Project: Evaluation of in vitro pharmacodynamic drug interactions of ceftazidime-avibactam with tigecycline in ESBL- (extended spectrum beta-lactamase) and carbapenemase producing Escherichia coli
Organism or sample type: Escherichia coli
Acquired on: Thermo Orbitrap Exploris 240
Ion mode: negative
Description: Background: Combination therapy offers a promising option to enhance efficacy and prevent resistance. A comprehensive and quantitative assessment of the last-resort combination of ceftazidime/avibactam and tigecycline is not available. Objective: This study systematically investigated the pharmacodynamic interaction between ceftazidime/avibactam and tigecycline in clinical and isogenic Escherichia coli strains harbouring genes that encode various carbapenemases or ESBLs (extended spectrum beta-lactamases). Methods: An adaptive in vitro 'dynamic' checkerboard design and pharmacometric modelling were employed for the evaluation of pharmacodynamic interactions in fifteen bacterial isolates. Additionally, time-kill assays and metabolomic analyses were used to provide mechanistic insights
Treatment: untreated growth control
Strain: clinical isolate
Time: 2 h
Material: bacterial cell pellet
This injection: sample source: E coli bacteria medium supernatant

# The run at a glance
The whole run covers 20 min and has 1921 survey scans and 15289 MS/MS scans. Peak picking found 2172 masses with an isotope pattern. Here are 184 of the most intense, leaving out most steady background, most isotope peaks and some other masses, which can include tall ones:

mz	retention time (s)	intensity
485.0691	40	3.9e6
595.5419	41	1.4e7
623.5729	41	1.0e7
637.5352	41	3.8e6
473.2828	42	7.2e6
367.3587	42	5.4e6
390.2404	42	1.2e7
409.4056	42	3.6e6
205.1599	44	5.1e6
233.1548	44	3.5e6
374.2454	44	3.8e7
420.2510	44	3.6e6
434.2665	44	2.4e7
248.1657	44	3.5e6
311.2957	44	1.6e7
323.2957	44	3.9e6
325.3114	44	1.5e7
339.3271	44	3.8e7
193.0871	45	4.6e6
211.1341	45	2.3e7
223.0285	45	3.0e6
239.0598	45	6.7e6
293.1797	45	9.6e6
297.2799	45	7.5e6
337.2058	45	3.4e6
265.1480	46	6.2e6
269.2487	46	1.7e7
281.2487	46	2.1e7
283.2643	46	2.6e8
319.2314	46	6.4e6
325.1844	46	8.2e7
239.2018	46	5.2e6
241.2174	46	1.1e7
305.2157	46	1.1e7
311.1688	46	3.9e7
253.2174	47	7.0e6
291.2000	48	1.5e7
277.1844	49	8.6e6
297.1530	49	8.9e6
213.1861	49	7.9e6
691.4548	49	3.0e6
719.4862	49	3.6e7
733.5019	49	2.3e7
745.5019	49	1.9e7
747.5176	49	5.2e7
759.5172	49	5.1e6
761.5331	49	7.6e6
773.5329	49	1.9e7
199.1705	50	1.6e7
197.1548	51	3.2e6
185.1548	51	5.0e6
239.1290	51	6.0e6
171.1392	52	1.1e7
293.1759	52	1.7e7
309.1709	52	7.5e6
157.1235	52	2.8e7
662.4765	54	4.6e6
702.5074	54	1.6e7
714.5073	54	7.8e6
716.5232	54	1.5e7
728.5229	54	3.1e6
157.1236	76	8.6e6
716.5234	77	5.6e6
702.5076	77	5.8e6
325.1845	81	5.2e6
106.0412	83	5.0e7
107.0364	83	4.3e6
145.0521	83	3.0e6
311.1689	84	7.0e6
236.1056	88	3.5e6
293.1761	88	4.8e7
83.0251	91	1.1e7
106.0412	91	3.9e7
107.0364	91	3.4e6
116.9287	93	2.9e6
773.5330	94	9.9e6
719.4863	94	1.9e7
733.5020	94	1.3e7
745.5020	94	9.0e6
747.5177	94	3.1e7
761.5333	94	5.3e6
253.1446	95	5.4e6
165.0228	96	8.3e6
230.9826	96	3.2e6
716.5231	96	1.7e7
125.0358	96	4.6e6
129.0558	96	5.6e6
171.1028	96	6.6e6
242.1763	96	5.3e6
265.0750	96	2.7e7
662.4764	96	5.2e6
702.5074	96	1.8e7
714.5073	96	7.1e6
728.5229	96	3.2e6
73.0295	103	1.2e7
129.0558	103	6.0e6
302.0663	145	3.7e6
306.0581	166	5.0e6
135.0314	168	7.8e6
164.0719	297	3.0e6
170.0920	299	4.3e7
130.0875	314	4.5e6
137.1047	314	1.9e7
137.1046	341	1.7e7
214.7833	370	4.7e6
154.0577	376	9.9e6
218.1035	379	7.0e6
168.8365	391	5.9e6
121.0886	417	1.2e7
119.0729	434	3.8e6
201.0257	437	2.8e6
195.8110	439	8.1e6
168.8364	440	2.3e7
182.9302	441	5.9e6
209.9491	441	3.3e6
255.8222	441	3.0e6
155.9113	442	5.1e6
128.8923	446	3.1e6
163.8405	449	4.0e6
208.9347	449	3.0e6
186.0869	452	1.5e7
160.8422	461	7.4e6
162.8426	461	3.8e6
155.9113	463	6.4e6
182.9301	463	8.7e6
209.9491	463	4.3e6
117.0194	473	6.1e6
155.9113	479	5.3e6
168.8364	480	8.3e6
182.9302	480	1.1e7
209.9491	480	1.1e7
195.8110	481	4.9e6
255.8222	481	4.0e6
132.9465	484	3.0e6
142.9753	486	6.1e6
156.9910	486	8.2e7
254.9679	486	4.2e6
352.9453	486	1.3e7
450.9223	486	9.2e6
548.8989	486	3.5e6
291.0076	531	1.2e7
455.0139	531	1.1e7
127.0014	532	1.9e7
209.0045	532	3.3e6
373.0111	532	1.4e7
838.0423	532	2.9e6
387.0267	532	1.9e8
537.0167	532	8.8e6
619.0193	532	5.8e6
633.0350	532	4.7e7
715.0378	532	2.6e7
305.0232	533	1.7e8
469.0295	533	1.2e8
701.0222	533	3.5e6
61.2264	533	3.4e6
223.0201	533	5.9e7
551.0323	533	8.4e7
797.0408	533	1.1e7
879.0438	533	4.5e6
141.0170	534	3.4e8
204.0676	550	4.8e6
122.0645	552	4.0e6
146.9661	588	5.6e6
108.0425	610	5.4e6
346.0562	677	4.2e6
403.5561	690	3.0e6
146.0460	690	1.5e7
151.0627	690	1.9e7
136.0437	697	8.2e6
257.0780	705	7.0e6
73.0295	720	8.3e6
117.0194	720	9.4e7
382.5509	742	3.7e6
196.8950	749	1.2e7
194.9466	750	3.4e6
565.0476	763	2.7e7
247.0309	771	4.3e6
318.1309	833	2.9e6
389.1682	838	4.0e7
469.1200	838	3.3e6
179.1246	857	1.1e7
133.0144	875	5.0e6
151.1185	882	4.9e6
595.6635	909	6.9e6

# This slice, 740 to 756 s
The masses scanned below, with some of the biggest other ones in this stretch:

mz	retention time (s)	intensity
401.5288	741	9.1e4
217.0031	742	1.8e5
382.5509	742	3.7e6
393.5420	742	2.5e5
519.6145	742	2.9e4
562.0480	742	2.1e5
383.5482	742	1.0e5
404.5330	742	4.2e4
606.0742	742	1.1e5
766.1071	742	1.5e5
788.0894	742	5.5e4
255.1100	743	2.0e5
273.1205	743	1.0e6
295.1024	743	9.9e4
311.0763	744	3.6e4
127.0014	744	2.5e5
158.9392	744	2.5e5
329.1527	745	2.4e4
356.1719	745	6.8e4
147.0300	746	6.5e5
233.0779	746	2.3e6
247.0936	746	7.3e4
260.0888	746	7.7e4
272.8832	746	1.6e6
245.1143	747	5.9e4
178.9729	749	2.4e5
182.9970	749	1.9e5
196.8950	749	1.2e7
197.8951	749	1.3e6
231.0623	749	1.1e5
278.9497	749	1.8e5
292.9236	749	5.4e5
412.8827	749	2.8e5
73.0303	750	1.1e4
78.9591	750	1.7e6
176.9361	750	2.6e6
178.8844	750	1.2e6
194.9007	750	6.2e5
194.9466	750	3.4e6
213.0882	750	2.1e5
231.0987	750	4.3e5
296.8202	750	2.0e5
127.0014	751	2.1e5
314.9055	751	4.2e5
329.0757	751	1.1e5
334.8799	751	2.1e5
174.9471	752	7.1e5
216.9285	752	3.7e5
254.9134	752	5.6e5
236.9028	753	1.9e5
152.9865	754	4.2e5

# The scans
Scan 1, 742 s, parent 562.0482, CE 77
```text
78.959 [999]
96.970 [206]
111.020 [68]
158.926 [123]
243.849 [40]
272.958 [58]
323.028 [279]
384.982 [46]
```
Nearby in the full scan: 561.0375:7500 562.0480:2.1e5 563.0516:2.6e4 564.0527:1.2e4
C15H22N3O16P2-; most likely C15H23N3O16P2 as [M-H]-. No structure assigned. Class: Pyrimidine nucleotides.
Peak formulas, by exact mass: 78.959 O3P-; 96.970 H2O4P-; 111.020 C4H3N2O2-; 323.028 C9H12N2O9P-
Structure candidates for C15H23N3O16P2 [M-H]-, most likely first: UDP-4-deoxy-4-formamido-arabinopyranose, O=CNC1COC(OP(=O)(O)OP(=O)(O)OCC2OC(n3ccc(=O)[nH]c3=O)C(O)C2O)C(O)C1O, p=0.15; none of these, p=0.85

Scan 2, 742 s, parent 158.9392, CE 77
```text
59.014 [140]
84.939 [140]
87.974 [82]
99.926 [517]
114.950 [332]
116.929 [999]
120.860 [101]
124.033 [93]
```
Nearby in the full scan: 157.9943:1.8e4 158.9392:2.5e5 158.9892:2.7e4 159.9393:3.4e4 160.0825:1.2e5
Likely inorganic or metal-containing ion.

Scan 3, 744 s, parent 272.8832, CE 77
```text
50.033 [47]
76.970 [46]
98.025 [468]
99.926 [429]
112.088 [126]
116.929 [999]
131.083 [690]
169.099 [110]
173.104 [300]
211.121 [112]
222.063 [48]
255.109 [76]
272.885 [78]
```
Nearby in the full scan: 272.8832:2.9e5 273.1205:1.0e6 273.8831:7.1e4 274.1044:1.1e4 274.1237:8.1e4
Likely inorganic or metal-containing ion. This scan alone may not settle the call. The spectrum may be mixed.

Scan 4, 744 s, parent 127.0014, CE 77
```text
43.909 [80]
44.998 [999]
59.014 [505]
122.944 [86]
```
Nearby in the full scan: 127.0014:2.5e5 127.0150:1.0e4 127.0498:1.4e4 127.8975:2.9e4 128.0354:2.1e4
Probably not a sample metabolite as such: salt cluster ion, C3H4O4Na-. This scan alone may not settle the call.

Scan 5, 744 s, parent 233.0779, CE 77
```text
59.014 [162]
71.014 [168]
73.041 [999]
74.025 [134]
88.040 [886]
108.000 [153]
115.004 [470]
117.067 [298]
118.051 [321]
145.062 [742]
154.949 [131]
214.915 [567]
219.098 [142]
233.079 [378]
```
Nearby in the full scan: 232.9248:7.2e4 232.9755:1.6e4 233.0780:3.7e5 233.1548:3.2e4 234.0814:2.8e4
Tentatively Thr-Asp, CC(O)C(N)C(=O)NC(CC(=O)O)C(=O)O or a related isomer (C8H14N2O6, [M-H]-). Class: Carboxylic acids and derivatives.
Peak formulas, by exact mass: 59.014 C2H3O2-; 71.014 C3H3O2-; 73.041 C2H5N2O-; 74.025 C2H4NO2-; 88.040 C3H6NO2-; 115.004 C4H3O4-; 117.067 C4H9N2O2-; 118.051 C4H8NO3-; 145.062 C5H9N2O3- loss of C3H4O3; 233.079 C8H13N2O6- precursor

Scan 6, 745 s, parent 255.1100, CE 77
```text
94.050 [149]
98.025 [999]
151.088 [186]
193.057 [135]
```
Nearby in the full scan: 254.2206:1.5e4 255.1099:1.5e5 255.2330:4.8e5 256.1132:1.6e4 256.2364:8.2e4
Ion formula C10H15N4O4-; adduct and structure open.
Peak formulas, by exact mass: 94.050 C2H8NO3-; 98.025 C4H4NO2-; 151.088 C8H11N2O-

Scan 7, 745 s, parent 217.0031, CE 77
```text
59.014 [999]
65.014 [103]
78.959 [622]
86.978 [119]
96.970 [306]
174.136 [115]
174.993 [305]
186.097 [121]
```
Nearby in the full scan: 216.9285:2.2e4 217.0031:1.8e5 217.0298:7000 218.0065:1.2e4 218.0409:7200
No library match. Formula candidates: C4H11O6P2- 0.42. Losses from the precursor: C2H2O to 174.993.

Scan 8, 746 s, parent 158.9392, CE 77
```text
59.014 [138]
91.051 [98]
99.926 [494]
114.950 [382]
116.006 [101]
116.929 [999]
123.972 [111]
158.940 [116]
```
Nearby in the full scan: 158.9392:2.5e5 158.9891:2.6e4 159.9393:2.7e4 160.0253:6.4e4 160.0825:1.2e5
Likely inorganic or metal-containing ion.

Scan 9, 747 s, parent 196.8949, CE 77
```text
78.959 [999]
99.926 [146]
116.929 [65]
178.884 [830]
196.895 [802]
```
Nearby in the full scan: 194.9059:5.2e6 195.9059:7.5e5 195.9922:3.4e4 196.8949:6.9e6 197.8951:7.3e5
Likely inorganic or metal-containing ion.

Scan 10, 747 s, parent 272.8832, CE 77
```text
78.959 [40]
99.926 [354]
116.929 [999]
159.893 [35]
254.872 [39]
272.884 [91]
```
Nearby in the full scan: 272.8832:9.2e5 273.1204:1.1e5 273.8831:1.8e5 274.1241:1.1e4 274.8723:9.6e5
Likely inorganic or metal-containing ion. This scan alone may not settle the call.

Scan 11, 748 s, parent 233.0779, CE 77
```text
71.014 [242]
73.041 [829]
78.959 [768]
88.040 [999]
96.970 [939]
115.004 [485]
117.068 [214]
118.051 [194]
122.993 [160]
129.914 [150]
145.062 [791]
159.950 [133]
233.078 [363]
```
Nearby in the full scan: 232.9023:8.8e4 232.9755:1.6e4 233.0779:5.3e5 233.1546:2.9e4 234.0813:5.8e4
Ion formula C8H13N2O6-; adduct and structure open.
Peak formulas, by exact mass: 71.014 C3H3O2-; 73.041 C2H5N2O-; 88.040 C3H6NO2-; 115.004 C4H3O4-; 117.068 C4H9N2O2-; 118.051 C4H8NO3-; 145.062 C5H9N2O3- loss of C3H4O3; 233.078 C8H13N2O6- precursor

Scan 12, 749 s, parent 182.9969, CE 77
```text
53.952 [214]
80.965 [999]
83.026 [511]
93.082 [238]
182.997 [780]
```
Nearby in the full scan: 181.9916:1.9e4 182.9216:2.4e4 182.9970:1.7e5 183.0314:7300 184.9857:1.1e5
Best ion formula, uncertain: C4H7O6S-.
Peak formulas, by exact mass: 80.965 HO3S-; 182.997 C4H7O6S- precursor

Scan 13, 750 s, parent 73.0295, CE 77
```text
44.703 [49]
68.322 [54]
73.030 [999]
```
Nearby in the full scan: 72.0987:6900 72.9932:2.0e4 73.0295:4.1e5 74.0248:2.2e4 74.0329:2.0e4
Best ion formula, uncertain: C3H5O2-. This scan alone may not settle the call.

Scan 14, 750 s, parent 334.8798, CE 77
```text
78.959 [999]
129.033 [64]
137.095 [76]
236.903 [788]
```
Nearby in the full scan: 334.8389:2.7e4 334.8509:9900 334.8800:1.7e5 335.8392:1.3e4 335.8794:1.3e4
Likely inorganic or metal-containing ion. This scan alone may not settle the call.

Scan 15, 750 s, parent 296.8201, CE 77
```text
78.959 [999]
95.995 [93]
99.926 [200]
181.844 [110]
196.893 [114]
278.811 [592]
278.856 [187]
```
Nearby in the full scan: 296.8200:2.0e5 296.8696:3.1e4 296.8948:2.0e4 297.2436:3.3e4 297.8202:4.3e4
Likely inorganic or metal-containing ion. This scan alone may not settle the call.

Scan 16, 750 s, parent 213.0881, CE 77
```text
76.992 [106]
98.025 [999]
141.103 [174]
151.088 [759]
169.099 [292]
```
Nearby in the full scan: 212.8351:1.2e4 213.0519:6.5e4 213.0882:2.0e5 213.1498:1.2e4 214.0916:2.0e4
C9H13N2O4-; most likely C9H14N2O4 as [M-H]-. No structure assigned. Class: Carboxylic acids and derivatives.
Peak formulas, by exact mass: 98.025 C4H4NO2-; 141.103 C7H13N2O- loss of C2O3; 151.088 C8H11N2O- loss of CH2O3; 169.099 C8H13N2O2- loss of CO2
Structure candidates for C9H14N2O4 [M-H]-, most likely first: 5-amino-2-(2,5-dioxopyrrolidin-1-yl)pentanoic acid, NCCCC(C(=O)O)N1C(=O)CCC1=O, p=0.29; 4-oxo-4-[(2-oxopiperidin-3-yl)amino]butanoic acid, O=C(O)CCC(=O)NC1CCCNC1=O, p=0.16; 5-amino-2-[[(E)-4-oxobut-2-enoyl]amino]pentanoic acid, NCCCC(NC(=O)C=CC=O)C(=O)O, p=0.05; none of these, p=0.50

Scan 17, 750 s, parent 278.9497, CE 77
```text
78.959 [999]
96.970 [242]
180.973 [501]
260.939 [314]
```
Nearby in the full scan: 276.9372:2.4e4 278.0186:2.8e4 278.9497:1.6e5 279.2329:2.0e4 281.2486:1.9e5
Likely inorganic or metal-containing ion.

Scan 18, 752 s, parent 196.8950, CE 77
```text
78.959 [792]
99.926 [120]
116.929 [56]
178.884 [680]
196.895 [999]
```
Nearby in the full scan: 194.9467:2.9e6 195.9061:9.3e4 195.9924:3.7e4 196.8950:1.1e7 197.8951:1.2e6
Likely inorganic or metal-containing ion.

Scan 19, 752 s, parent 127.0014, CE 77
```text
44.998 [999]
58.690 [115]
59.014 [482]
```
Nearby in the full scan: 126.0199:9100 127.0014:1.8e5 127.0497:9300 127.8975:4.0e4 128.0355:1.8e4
Probably not a sample metabolite as such: salt cluster ion, C3H4O4Na-.

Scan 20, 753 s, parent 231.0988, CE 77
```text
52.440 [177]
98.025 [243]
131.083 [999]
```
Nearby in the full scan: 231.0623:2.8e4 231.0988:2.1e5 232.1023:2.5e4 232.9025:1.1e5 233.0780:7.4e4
C9H15N2O5-; most likely C9H16N2O5 as [M-H]-. No structure assigned.
Peak formulas, by exact mass: 98.025 C4H4NO2-; 131.083 C5H11N2O2-
Structure candidates for C9H16N2O5 [M-H]-, most likely first: N2-Succinyl-ornithine, NCCCC(NC(=O)CCC(=O)O)C(=O)O, p=0.41; 2-amino-5-(3-carboxypropanoylamino)pentanoic acid, NC(CCCNC(=O)CCC(=O)O)C(=O)O (in silico), p=0.03; none of these, p=0.56

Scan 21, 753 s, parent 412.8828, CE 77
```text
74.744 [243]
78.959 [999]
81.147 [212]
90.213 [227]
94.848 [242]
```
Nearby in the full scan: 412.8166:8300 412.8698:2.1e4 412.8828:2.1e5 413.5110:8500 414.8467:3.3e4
Likely inorganic or metal-containing ion. This scan alone may not settle the call.

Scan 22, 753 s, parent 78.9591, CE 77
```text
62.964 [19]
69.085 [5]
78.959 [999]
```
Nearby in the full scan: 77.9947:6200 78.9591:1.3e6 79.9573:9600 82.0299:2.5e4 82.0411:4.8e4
Best ion formula, uncertain: CClO2-. This scan alone may not settle the call.

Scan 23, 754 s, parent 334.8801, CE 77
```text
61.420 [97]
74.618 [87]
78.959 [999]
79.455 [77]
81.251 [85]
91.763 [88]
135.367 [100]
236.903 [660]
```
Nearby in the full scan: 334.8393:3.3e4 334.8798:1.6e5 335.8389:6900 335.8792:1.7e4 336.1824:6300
Likely inorganic or metal-containing ion. This scan alone may not settle the call.

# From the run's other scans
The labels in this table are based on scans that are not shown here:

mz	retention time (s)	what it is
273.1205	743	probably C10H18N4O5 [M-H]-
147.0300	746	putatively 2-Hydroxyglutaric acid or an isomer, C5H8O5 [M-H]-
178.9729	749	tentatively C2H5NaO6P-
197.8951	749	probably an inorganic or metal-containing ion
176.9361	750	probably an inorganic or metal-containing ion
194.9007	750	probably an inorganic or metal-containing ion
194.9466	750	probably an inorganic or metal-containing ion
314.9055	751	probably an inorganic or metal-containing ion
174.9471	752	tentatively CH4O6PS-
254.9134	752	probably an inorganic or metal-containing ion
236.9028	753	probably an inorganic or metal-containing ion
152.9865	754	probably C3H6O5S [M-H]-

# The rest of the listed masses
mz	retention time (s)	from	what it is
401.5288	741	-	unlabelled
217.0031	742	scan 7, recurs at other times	unlabelled (perhaps background, or a peak's tail)
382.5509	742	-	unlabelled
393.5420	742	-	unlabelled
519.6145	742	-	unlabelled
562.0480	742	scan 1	probably C15H23N3O16P2 [M-H]-
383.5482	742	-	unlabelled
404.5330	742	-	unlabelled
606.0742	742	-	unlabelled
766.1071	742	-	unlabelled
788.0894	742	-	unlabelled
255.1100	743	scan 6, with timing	probably [M-H-H2O]- of the molecule that gives 273.1205 (C10H18N4O5)
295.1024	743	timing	probably [M+Na-2H]- of the molecule that gives 273.1205 (C10H18N4O5)
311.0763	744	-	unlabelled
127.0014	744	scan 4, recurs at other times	probably a salt cluster ion (perhaps background, or a peak's tail)
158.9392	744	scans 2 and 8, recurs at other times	probably an inorganic or metal-containing ion (perhaps background, or a peak's tail)
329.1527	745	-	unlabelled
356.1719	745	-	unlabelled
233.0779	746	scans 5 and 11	tentatively Thr-Asp or an isomer, C8H14N2O6 [M-H]-
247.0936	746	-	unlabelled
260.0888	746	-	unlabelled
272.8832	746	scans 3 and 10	probably an inorganic or metal-containing ion
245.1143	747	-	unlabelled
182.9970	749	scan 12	tentatively C4H7O6S-
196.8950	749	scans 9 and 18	probably an inorganic or metal-containing ion
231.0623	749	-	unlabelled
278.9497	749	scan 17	probably an inorganic or metal-containing ion
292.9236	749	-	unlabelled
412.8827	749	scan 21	probably an inorganic or metal-containing ion
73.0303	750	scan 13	tentatively C3H5O2-
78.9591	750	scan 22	tentatively CClO2-
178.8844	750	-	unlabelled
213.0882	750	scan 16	probably C9H14N2O4 [M-H]-
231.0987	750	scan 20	probably C9H16N2O5 [M-H]-
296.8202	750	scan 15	probably an inorganic or metal-containing ion
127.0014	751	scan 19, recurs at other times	probably a salt cluster ion (perhaps background, or a peak's tail)
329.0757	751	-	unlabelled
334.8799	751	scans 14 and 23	probably an inorganic or metal-containing ion
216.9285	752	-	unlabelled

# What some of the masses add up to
- At 743 s, 3 masses probably come from one molecule, C10H18N4O5: 273.1205 [M-H]-, 295.1024 [M+Na-2H]- and 255.1100 [M-H-H2O]-.